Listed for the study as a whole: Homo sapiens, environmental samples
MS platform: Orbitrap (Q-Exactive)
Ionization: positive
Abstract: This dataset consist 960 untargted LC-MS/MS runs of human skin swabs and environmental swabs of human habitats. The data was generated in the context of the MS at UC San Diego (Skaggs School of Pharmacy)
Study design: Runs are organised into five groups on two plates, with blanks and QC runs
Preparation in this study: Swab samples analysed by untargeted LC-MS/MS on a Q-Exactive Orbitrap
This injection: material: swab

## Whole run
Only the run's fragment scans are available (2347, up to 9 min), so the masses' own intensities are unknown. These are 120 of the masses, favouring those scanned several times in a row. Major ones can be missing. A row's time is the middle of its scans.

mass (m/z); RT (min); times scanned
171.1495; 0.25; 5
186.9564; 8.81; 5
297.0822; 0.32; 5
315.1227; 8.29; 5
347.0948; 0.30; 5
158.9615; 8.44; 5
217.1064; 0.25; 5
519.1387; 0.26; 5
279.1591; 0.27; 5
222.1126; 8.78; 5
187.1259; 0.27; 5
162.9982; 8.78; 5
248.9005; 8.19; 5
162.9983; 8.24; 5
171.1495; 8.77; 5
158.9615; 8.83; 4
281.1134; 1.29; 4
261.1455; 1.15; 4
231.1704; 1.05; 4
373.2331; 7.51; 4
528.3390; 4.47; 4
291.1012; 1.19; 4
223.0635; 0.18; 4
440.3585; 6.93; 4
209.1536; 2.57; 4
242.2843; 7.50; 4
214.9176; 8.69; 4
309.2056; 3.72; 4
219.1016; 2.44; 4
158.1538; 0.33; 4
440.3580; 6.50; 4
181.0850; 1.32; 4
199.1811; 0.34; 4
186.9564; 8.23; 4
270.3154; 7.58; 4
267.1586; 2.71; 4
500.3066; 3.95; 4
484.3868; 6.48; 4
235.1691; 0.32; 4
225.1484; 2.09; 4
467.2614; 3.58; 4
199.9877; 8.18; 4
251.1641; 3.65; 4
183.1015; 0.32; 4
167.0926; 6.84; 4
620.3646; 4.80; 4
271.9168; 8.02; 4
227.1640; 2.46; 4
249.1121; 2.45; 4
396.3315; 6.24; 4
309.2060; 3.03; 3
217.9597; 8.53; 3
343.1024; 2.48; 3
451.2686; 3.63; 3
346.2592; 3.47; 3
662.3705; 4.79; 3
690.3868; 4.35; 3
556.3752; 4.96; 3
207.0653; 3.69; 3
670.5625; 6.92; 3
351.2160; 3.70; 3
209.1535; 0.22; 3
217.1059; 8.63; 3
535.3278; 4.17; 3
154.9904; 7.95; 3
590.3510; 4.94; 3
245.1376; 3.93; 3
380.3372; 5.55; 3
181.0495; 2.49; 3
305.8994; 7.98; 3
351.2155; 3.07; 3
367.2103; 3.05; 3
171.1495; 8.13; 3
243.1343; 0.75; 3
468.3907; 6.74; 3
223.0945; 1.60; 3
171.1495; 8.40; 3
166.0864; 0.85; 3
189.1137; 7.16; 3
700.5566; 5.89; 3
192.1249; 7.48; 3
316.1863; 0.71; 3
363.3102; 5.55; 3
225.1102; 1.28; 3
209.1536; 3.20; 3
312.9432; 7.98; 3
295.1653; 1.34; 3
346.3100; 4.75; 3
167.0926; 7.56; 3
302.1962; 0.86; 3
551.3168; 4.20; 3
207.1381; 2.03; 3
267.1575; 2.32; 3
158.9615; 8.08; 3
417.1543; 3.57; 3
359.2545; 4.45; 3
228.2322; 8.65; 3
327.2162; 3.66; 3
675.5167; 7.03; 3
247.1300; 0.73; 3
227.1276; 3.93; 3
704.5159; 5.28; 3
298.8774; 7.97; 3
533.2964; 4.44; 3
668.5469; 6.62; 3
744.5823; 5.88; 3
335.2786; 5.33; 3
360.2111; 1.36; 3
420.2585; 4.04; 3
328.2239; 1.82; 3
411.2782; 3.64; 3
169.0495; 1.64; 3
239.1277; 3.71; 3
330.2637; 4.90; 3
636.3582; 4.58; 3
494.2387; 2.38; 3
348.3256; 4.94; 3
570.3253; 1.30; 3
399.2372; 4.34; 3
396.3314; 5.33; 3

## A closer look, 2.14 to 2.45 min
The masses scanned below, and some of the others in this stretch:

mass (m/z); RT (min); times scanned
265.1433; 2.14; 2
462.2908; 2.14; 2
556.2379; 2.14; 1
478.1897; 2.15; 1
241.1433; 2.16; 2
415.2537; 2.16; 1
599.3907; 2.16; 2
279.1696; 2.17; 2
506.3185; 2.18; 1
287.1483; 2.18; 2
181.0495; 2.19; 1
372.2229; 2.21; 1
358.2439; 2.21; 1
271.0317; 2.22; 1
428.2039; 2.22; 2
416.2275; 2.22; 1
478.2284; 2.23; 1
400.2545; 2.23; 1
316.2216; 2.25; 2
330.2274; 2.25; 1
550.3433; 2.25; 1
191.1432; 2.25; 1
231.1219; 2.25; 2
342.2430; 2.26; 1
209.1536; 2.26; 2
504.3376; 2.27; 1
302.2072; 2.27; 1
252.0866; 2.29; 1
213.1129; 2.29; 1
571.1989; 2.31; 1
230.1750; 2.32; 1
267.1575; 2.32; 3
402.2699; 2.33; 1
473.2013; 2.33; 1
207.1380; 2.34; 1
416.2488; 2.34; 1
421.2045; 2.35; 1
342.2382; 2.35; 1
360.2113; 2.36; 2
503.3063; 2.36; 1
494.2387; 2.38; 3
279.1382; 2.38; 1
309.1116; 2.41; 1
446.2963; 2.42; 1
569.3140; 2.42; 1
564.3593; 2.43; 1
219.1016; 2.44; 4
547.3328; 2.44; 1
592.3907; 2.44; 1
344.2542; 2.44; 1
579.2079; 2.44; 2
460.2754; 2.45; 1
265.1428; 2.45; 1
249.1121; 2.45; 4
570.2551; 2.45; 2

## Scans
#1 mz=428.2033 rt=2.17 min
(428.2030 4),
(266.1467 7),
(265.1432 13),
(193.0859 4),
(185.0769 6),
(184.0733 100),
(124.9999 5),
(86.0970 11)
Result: A weak lead: LPC 9:1;O2, C17H34NO9P, [M+H]+.
Peak assignments:
  m/z 86.0970 C5H12N+
  m/z 124.9999 C2H6O4P+
  m/z 184.0733 C5H15NO4P+
  m/z 265.1432 C15H21O4+
  m/z 428.2030 precursor

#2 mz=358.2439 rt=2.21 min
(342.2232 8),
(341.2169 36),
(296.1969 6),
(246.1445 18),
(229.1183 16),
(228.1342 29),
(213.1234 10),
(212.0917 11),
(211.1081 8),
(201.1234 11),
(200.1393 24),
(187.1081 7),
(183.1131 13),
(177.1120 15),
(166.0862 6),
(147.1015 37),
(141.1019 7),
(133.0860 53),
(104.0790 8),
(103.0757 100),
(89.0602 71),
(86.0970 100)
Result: Tentative composition C15H36NO8+.
Peak assignments:
  m/z 89.0602 C4H9O2+
  m/z 103.0757 C5H11O2+
  m/z 133.0860 C6H13O3+
  m/z 147.1015 C7H15O3+
  m/z 166.0862 C9H12NO2+
  m/z 177.1120 C8H17O4+
  m/z 341.2169 C15H33O8+

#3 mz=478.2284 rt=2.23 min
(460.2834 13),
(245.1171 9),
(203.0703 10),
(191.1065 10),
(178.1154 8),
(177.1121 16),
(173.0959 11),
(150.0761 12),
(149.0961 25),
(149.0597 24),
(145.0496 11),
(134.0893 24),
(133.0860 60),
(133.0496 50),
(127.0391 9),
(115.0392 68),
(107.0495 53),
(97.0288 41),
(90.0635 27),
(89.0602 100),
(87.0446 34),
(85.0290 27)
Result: [M+NH4]+ of C21H32O11; probably CC(CCc1ccc(O)cc1)OC1OC(COC2OCC(O)(CO)C2O)C(O)C(O)C1O or a near isomer.
Chance of each structure for C21H32O11 [M+NH4]+:
  CC(CCc1ccc(O)cc1)OC1OC(COC2OCC(O)(CO)C2O)C(O)C(O)C1O (21%)
  not listed (79%)
Peak assignments:
  m/z 85.0290 C4H5O2+
  m/z 87.0446 C4H7O2+
  m/z 89.0602 C4H9O2+
  m/z 97.0288 C5H5O2+
  m/z 107.0495 C7H7O+
  m/z 115.0392 C5H7O3+
  m/z 127.0391 C6H7O3+
  m/z 133.0496 C5H9O4+
  m/z 133.0860 C6H13O3+
  m/z 145.0496 C6H9O4+
  m/z 149.0597 C9H9O2+
  m/z 149.0961 C10H13O+
  m/z 150.0761 C5H12NO4+
  m/z 173.0959 C12H13O+
  m/z 177.1121 C8H17O4+
  m/z 191.1065 C12H15O2+
  m/z 203.0703 C12H11O3+
  m/z 245.1171 C15H17O3+

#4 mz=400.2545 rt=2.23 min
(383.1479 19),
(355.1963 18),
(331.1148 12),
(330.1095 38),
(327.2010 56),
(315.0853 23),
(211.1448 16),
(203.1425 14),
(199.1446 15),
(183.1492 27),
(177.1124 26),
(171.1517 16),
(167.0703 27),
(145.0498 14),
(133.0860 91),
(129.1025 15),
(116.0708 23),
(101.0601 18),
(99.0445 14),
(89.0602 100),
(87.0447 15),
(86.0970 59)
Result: Composition C17H38NO9+; not identified further. This scan alone may not settle the call.
Peak assignments:
  m/z 87.0447 C4H7O2+
  m/z 89.0602 C4H9O2+
  m/z 99.0445 C5H7O2+
  m/z 101.0601 C5H9O2+
  m/z 133.0860 C6H13O3+
  m/z 145.0498 C6H9O4+
  m/z 167.0703 C9H11O3+
  m/z 177.1124 C8H17O4+
  m/z 203.1425 C14H19O+
  m/z 327.2010 C14H31O8+
  m/z 355.1963 C15H31O9+

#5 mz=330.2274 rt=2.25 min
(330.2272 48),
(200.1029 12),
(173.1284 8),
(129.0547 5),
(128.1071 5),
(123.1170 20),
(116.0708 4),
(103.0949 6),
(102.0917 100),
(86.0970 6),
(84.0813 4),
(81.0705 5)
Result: C17H32NO5+; most likely C17H31NO5 as [M+H]+. No structure assigned.
Chance of each structure for C17H31NO5 [M+H]+:
  CCOC(=O)CCC(=O)OC1CC(C)(C)N(CCO)C(C)(C)C1 (in silico) (20%)
  CCOC(=O)CCC(=O)OC(C)N1C(C)(C)CC(O)CC1(C)C (3%)
  not listed (77%)
Peak assignments:
  m/z 81.0705 C6H9+
  m/z 84.0813 C5H10N+
  m/z 86.0970 C5H12N+
  m/z 102.0917 C5H12NO+
  m/z 123.1170 C9H15+
  m/z 128.1071 C7H14NO+
  m/z 129.0547 C6H9O3+
  m/z 330.2272 precursor

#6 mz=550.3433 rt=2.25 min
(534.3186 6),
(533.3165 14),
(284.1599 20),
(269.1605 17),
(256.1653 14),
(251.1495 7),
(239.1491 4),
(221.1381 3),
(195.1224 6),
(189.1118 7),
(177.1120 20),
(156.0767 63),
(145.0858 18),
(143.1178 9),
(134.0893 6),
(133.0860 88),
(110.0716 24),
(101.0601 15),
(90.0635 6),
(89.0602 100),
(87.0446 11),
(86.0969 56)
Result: Tentative composition C23H52NO13+.
Peak assignments:
  m/z 87.0446 C4H7O2+
  m/z 89.0602 C4H9O2+
  m/z 101.0601 C5H9O2+
  m/z 133.0860 C6H13O3+
  m/z 145.0858 C7H13O3+
  m/z 177.1120 C8H17O4+
  m/z 189.1118 C9H17O4+
  m/z 195.1224 C8H19O5+
  m/z 251.1495 C11H23O6+
  m/z 269.1605 C11H25O7+
  m/z 533.3165 C23H49O13+

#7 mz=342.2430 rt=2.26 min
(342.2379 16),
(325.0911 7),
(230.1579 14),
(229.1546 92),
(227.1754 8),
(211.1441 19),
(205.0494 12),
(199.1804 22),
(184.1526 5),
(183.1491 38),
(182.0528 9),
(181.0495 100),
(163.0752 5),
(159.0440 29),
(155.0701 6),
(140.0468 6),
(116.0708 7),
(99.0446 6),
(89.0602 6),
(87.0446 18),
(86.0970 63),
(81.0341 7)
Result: Small ions: 116.0708 C5H10NO2+, 99.0446 C5H7O2+, 89.0602 C4H9O2+, 87.0446 C4H7O2+, 86.0970 C5H12N+, 81.0341 C5H5O+. Often a marker: 86.0970 (leucine or isoleucine immonium); isomers are possible.

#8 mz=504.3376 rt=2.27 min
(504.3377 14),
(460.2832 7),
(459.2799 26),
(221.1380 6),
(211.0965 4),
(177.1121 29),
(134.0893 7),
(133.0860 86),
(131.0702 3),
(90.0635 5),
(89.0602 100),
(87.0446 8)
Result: Tentatively CCOCCOCCOCCOCCOCCOCCOCCOCCOCCOCCO (C22H46O11, [M+NH4]+). Class: Organooxygen compounds.
Chance of each structure for C22H46O11 [M+NH4]+:
  CCOCCOCCOCCOCCOCCOCCOCCOCCOCCOCCO (63%)
  OCCOCCOCCOCCOCCCCOCCOCCOCCOCCOCCO (3%)
  not listed (34%)
Peak assignments:
  m/z 87.0446 C4H7O2+
  m/z 89.0602 C4H9O2+
  m/z 133.0860 C6H13O3+
  m/z 177.1121 C8H17O4+
  m/z 221.1380 C10H21O5+
  m/z 459.2799 C20H43O11+
  m/z 504.3377 precursor

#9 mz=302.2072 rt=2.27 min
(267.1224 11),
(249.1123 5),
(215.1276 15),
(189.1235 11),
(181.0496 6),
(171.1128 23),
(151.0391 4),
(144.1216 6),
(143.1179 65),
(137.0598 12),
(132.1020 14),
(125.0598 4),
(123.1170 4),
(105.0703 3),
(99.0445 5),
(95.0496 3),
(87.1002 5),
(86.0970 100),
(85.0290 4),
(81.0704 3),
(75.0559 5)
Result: Tentative composition C14H28N3O4+.
Peak assignments:
  m/z 75.0559 C2H7N2O+
  m/z 86.0970 C5H12N+
  m/z 99.0445 C5H7O2+
  m/z 125.0598 C7H9O2+
  m/z 132.1020 C6H14NO2+
  m/z 137.0598 C8H9O2+
  m/z 143.1179 C7H15N2O+
  m/z 151.0391 C8H7O3+
  m/z 171.1128 C8H15N2O2+
  m/z 189.1235 C8H17N2O3+
  m/z 215.1276 C11H19O4+

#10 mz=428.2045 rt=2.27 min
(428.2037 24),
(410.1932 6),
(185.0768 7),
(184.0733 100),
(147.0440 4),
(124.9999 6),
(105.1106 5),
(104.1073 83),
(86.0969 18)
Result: Probably LPC 9:1;O2, C17H34NO9P, as [M+H]+.
Peak assignments:
  m/z 86.0969 C5H12N+
  m/z 104.1073 C5H14NO+
  m/z 124.9999 C2H6O4P+
  m/z 184.0733 C5H15NO4P+
  m/z 410.1932 C17H33NO8P+
  m/z 428.2037 precursor

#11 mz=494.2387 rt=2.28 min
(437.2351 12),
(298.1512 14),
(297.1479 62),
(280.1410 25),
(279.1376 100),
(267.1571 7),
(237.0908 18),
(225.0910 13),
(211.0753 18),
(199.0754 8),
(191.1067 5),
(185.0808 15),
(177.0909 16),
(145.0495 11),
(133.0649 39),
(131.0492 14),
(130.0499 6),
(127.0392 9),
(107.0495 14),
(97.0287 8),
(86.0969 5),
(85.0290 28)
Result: C25H36NO9+; most likely C25H32O9 as [M+NH4]+. No structure assigned.
Peak assignments:
  m/z 85.0290 C4H5O2+
  m/z 97.0287 C5H5O2+
  m/z 107.0495 C7H7O+
  m/z 127.0392 C6H7O3+
  m/z 131.0492 C9H7O+
  m/z 133.0649 C9H9O+
  m/z 145.0495 C6H9O4+
  m/z 177.0909 C11H13O2+
  m/z 185.0808 C9H13O4+
  m/z 191.1067 C12H15O2+
  m/z 199.0754 C13H11O2+
  m/z 211.0753 C14H11O2+
  m/z 225.0910 C15H13O2+
  m/z 237.0908 C16H13O2+
  m/z 297.1479 C19H21O3+

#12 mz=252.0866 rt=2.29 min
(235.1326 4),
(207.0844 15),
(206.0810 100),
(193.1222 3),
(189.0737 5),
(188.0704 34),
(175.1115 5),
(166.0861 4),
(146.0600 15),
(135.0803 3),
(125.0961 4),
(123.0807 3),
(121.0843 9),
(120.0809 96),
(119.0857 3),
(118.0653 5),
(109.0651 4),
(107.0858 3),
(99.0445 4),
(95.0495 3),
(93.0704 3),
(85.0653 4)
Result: [M+H]+ of C12H13NO5, probably n-carboxyacetyl-d-phenylalanine, O=C(O)CC(=O)NC(Cc1ccccc1)C(=O)O.
Chance of each structure for C12H13NO5 [M+H]+:
  n-carboxyacetyl-d-phenylalanine, O=C(O)CC(=O)NC(Cc1ccccc1)C(=O)O (72%)
  not listed (28%)
Peak assignments:
  m/z 85.0653 C5H9O+
  m/z 109.0651 C7H9O+
  m/z 118.0653 C8H8N+
  m/z 120.0809 C8H10N+ phenylalanine immonium
  m/z 146.0600 C9H8NO+
  m/z 188.0704 C11H10NO2+
  m/z 206.0810 C11H12NO3+

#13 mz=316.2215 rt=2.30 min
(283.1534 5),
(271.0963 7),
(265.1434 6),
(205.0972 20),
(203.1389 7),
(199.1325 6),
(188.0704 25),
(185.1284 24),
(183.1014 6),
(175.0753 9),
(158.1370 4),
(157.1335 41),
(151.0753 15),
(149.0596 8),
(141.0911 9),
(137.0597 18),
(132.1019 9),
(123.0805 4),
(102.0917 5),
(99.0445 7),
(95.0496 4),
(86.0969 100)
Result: Tentative composition C15H30N3O4+. This scan alone may not settle the call.
Peak assignments:
  m/z 86.0969 C5H12N+
  m/z 95.0496 C6H7O+
  m/z 99.0445 C5H7O2+
  m/z 102.0917 C5H12NO+
  m/z 123.0805 C8H11O+
  m/z 132.1019 C6H14NO2+
  m/z 137.0597 C8H9O2+
  m/z 141.0911 C8H13O2+
  m/z 149.0596 C9H9O2+
  m/z 151.0753 C9H11O2+
  m/z 157.1335 C8H17N2O+
  m/z 183.1014 C10H15O3+
  m/z 185.1284 C9H17N2O2+
  m/z 199.1325 C11H19O3+
  m/z 203.1389 C9H19N2O3+

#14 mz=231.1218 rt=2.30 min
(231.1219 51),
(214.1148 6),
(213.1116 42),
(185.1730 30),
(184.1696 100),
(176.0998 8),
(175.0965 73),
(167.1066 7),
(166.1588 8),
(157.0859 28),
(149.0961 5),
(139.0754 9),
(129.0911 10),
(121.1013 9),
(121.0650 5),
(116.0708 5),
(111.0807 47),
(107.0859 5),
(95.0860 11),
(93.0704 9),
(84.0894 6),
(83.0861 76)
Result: C11H19O5+; most likely C11H18O5 as [M+H]+. No structure assigned.
Chance of each structure for C11H18O5 [M+H]+:
  8-(oxiran-2-ylmethoxy)-8-oxooctanoic acid, O=C(O)CCCCCCC(=O)OCC1CO1 (23%)
  not listed (77%)
Peak assignments:
  m/z 83.0861 C6H11+
  m/z 93.0704 C7H9+
  m/z 95.0860 C7H11+
  m/z 107.0859 C8H11+
  m/z 111.0807 C7H11O+
  m/z 121.0650 C8H9O+
  m/z 121.1013 C9H13+
  m/z 129.0911 C7H13O2+
  m/z 139.0754 C8H11O2+
  m/z 149.0961 C10H13O+
  m/z 157.0859 C8H13O3+
  m/z 167.1066 C10H15O2+
  m/z 175.0965 C8H15O4+
  m/z 213.1116 C11H17O4+
  m/z 231.1219 precursor

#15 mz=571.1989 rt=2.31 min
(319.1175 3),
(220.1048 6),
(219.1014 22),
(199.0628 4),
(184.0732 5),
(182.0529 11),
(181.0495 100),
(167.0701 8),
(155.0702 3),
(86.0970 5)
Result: C26H35O14+; most likely C26H34O14 as [M+H]+. No structure assigned.
Peak assignments:
  m/z 167.0701 C9H11O3+
  m/z 181.0495 C9H9O4+
  m/z 219.1014 C13H15O3+

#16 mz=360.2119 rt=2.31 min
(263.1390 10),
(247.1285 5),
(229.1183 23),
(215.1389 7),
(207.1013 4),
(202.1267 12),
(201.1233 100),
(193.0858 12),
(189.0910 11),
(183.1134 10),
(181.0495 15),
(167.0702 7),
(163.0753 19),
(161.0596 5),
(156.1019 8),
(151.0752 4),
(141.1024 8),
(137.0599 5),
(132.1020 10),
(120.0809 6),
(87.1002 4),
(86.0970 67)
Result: C16H30N3O6+; most likely C16H29N3O6 as [M+H]+. No structure assigned.
Chance of each structure for C16H29N3O6 [M+H]+:
  Asp-Ile-Ile, CCC(C)C(NC(=O)C(NC(=O)C(N)CC(=O)O)C(C)CC)C(=O)O (14%)
  Leu-Asp-Ile, CCC(C)C(NC(=O)C(CC(=O)O)NC(=O)C(N)CC(C)C)C(=O)O (12%)
  Asp-Ile-Leu, CCC(C)C(NC(=O)C(N)CC(=O)O)C(=O)NC(CC(C)C)C(=O)O (10%)
  Leu-Asp-Leu, CC(C)CC(N)C(=O)NC(CC(=O)O)C(=O)NC(CC(C)C)C(=O)O (9%)
  Ile-Asp-Ile, CCC(C)C(N)C(=O)NC(CC(=O)O)C(=O)NC(C(=O)O)C(C)CC (9%)
  not listed (46%)
Peak assignments:
  m/z 86.0970 C5H12N+
  m/z 120.0809 C8H10N+
  m/z 132.1020 C6H14NO2+
  m/z 137.0599 C8H9O2+
  m/z 141.1024 C7H13N2O+
  m/z 151.0752 C9H11O2+
  m/z 156.1019 C8H14NO2+
  m/z 161.0596 C10H9O2+
  m/z 163.0753 C10H11O2+
  m/z 167.0702 C9H11O3+
  m/z 181.0495 C9H9O4+
  m/z 183.1134 C9H15N2O2+
  m/z 189.0910 C12H13O2+
  m/z 193.0858 C11H13O3+
  m/z 201.1233 C9H17N2O3+
  m/z 215.1389 C10H19N2O3+
  m/z 229.1183 C10H17N2O4+
  m/z 247.1285 C10H19N2O5+
  m/z 263.1390 C14H19N2O3+

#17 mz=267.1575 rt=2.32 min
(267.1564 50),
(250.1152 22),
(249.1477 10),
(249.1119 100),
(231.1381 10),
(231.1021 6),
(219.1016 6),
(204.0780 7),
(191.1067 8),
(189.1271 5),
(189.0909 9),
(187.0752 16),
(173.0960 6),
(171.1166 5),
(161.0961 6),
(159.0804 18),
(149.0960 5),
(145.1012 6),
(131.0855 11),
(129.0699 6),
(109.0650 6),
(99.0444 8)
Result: Mass differences fit H2O to 249.1477. Small ions: 145.1012 C11H13+, 131.0855 C10H11+, 109.0650 C7H9O+, 99.0444 C5H7O2+.

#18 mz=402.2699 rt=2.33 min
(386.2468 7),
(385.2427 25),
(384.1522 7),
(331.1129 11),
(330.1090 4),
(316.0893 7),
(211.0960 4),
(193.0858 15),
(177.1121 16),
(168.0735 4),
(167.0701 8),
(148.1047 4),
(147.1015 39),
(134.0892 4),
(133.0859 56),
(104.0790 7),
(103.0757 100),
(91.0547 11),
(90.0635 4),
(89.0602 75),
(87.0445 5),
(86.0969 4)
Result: [M+NH4]+ of C17H36O9, probably COCCOCCOCCOCCOCCOCCOCCOCCO. Class: Organooxygen compounds.
Chance of each structure for C17H36O9 [M+NH4]+:
  COCCOCCOCCOCCOCCOCCOCCOCCO (75%)
  not listed (25%)
Peak assignments:
  m/z 87.0445 C4H7O2+
  m/z 89.0602 C4H9O2+
  m/z 91.0547 C7H7+
  m/z 103.0757 C5H11O2+
  m/z 133.0859 C6H13O3+
  m/z 147.1015 C7H15O3+
  m/z 167.0701 C9H11O3+
  m/z 177.1121 C8H17O4+
  m/z 193.0858 C11H13O3+
  m/z 211.0960 C11H15O4+
  m/z 385.2427 C17H37O9+

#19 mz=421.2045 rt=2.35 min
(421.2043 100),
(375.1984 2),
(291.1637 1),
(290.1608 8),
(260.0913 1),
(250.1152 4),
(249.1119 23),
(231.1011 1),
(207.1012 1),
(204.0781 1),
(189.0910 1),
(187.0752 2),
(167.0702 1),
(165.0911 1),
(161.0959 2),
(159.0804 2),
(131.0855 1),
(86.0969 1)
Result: C17H34NaO10+; most likely C17H34O10 as [M+Na]+. No structure assigned. This ion alone may not settle the call.
Peak assignments:
  m/z 131.0855 C10H11+
  m/z 159.0804 C11H11O+
  m/z 161.0959 C11H13O+
  m/z 165.0911 C10H13O2+
  m/z 167.0702 C9H11O3+
  m/z 187.0752 C12H11O2+
  m/z 189.0910 C12H13O2+
  m/z 207.1012 C12H15O3+
  m/z 249.1119 C14H17O4+
  m/z 375.1984 C16H32NaO8+
  m/z 421.2043 precursor

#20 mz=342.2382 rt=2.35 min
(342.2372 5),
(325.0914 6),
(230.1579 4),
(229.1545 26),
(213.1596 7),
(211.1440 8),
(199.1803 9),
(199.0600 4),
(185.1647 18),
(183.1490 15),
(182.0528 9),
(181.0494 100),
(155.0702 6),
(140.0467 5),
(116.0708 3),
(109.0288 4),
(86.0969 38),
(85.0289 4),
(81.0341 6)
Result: Tentative composition C17H32N3O4+.
Chance of each structure for C17H31N3O4 [M+H]+:
  Leu-Pro-Ile, CCC(C)C(NC(=O)C1CCCN1C(=O)C(N)CC(C)C)C(=O)O (7%)
  Leu-Leu-Pro, CC(C)CC(N)C(=O)NC(CC(C)C)C(=O)N1CCCC1C(=O)O (6%)
  Leu-Ile-Pro, CCC(C)C(NC(=O)C(N)CC(C)C)C(=O)N1CCCC1C(=O)O (6%)
  Ile-Ile-Pro, CCC(C)C(N)C(=O)NC(C(=O)N1CCCC1C(=O)O)C(C)CC (6%)
  diprotin A, CCC(C)C(N)C(=O)N1CCCC1C(=O)NC(C(=O)O)C(C)CC (5%)
  not listed (70%)
Peak assignments:
  m/z 81.0341 C5H5O+
  m/z 86.0969 C5H12N+
  m/z 109.0288 C6H5O2+
  m/z 155.0702 C8H11O3+
  m/z 181.0494 C9H9O4+
  m/z 183.1490 C10H19N2O+
  m/z 185.1647 C10H21N2O+
  m/z 199.1803 C11H23N2O+
  m/z 211.1440 C11H19N2O2+
  m/z 213.1596 C11H21N2O2+
  m/z 229.1545 C11H21N2O3+
  m/z 342.2372 precursor

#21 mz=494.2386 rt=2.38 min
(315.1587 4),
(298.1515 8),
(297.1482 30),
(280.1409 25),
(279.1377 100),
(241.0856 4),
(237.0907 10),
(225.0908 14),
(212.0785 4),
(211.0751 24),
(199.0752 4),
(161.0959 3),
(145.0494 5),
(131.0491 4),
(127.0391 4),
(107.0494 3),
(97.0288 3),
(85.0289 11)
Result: C25H36NO9+; most likely C25H32O9 as [M+NH4]+. No structure assigned.

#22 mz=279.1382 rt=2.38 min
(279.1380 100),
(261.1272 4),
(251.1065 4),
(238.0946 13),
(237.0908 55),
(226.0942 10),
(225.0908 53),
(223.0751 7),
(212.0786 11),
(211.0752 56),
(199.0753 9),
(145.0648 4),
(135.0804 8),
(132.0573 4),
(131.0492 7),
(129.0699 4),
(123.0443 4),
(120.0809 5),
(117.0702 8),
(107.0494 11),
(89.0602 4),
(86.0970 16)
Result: Mass differences fit C3H6 to 237.0908, C4H8 to 223.0751, C5H8 to 211.0752. Small ions: 135.0804 C9H11O+, 129.0699 C10H9+, 123.0443 C7H7O2+, 120.0809 C8H10N+, 117.0702 C9H9+, 107.0494 C7H7O+, 89.0602 C4H9O2+, 86.0970 C5H12N+. Often a marker: 86.0970 (leucine or isoleucine immonium); isomers are possible. Tentative formulas, best first: C11H23N2O4S+ 0.14.

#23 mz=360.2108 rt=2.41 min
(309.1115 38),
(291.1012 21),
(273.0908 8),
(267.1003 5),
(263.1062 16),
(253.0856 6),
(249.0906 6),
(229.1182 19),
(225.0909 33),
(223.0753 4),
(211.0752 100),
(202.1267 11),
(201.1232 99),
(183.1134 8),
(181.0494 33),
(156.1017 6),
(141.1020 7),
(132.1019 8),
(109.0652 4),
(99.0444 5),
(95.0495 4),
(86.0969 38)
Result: Small ions: 132.1019 C6H14NO2+, 99.0444 C5H7O2+, 86.0969 C5H12N+. Often a marker: 86.0969 (leucine or isoleucine immonium); isomers are possible.

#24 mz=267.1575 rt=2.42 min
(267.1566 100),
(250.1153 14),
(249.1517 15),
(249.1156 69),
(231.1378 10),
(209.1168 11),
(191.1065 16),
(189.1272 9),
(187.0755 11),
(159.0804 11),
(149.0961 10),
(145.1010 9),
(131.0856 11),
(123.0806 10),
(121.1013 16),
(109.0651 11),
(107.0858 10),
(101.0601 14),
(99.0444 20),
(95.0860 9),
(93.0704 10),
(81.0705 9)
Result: Tentative composition C13H24NaO4+. This ion alone may not settle the call.
Peak assignments:
  m/z 81.0705 C6H9+
  m/z 93.0704 C7H9+
  m/z 95.0860 C7H11+
  m/z 99.0444 C5H7O2+
  m/z 101.0601 C5H9O2+
  m/z 107.0858 C8H11+
  m/z 109.0651 C7H9O+
  m/z 121.1013 C9H13+
  m/z 123.0806 C8H11O+
  m/z 131.0856 C10H11+
  m/z 145.1010 C11H13+
  m/z 149.0961 C10H13O+
  m/z 189.1272 C13H17O+
  m/z 267.1566 precursor

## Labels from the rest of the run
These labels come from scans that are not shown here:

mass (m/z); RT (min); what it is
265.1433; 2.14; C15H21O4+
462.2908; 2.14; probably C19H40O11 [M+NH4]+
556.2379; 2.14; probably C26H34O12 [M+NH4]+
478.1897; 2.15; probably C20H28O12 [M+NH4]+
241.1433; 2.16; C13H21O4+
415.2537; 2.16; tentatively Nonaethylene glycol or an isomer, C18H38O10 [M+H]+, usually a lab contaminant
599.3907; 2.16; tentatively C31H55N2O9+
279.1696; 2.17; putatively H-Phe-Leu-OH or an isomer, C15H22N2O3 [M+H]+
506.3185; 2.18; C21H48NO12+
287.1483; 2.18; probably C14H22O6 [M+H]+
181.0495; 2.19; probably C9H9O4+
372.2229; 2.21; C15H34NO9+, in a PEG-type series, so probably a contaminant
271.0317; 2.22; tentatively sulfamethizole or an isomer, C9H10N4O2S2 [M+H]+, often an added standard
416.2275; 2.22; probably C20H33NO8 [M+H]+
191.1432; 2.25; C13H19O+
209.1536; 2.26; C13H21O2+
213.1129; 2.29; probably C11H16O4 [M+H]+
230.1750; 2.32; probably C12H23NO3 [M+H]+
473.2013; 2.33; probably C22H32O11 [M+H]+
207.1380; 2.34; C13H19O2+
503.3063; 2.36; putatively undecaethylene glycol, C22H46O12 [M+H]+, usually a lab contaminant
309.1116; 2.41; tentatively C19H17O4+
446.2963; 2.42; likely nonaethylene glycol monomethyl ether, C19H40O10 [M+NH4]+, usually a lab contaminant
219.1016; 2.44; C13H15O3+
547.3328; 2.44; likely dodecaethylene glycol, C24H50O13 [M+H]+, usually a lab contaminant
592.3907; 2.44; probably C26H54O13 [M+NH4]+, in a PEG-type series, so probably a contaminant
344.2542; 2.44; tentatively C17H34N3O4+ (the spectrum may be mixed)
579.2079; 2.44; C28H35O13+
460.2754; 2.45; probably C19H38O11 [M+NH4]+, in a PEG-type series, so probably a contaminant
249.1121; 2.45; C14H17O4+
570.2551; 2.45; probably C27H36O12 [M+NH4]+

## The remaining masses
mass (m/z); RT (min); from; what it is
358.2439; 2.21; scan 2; tentatively C15H36NO8+, in a PEG-type series, so probably a contaminant
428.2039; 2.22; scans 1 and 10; likely LPC 9:1;O2, C17H34NO9P [M+H]+
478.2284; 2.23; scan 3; likely CC(CCc1ccc(O)cc1)OC1OC(COC2OCC(O)(CO)C2O)C(O)C(O)C1O or an isomer, C21H32O11 [M+NH4]+
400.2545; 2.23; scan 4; probably C17H38NO9+
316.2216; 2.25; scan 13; tentatively C15H30N3O4+
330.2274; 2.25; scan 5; probably C17H31NO5 [M+H]+
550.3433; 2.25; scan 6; tentatively C23H52NO13+
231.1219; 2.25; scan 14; probably C11H18O5 [M+H]+
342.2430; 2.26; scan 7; unassigned
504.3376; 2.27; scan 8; tentatively CCOCCOCCOCCOCCOCCOCCOCCOCCOCCOCCO, C22H46O11 [M+NH4]+, usually a lab contaminant
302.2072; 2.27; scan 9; tentatively C14H28N3O4+
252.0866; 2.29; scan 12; likely n-carboxyacetyl-d-phenylalanine, C12H13NO5 [M+H]+
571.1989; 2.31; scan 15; probably C26H34O14 [M+H]+
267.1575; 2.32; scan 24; tentatively C13H24NaO4+
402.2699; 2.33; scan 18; likely COCCOCCOCCOCCOCCOCCOCCOCCO, C17H36O9 [M+NH4]+, usually a lab contaminant
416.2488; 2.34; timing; probably [M+NH4]+ of the molecule that gives 421.2045 (C17H34O10)
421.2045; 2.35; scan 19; probably C17H34O10 [M+Na]+
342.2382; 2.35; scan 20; tentatively C17H32N3O4+
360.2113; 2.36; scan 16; probably C16H29N3O6 [M+H]+
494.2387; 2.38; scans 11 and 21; probably C25H32O9 [M+NH4]+
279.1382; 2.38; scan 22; unassigned
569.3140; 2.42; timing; probably [M+Na]+ of the molecule that gives 547.3328 (likely dodecaethylene glycol), usually a lab contaminant
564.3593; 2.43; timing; probably [M+NH4]+ of the molecule that gives 547.3328 (likely dodecaethylene glycol), usually a lab contaminant
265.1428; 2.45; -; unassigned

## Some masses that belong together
- At 2.35 min, 2 masses probably come from one molecule, C17H34O10: 421.2045 [M+Na]+ and 416.2488 [M+NH4]+.
- At 2.44 min, 3 masses probably come from one molecule, likely dodecaethylene glycol (C24H50O13), usually a lab contaminant: 547.3328 [M+H]+, 569.3140 [M+Na]+ and 564.3593 [M+NH4]+.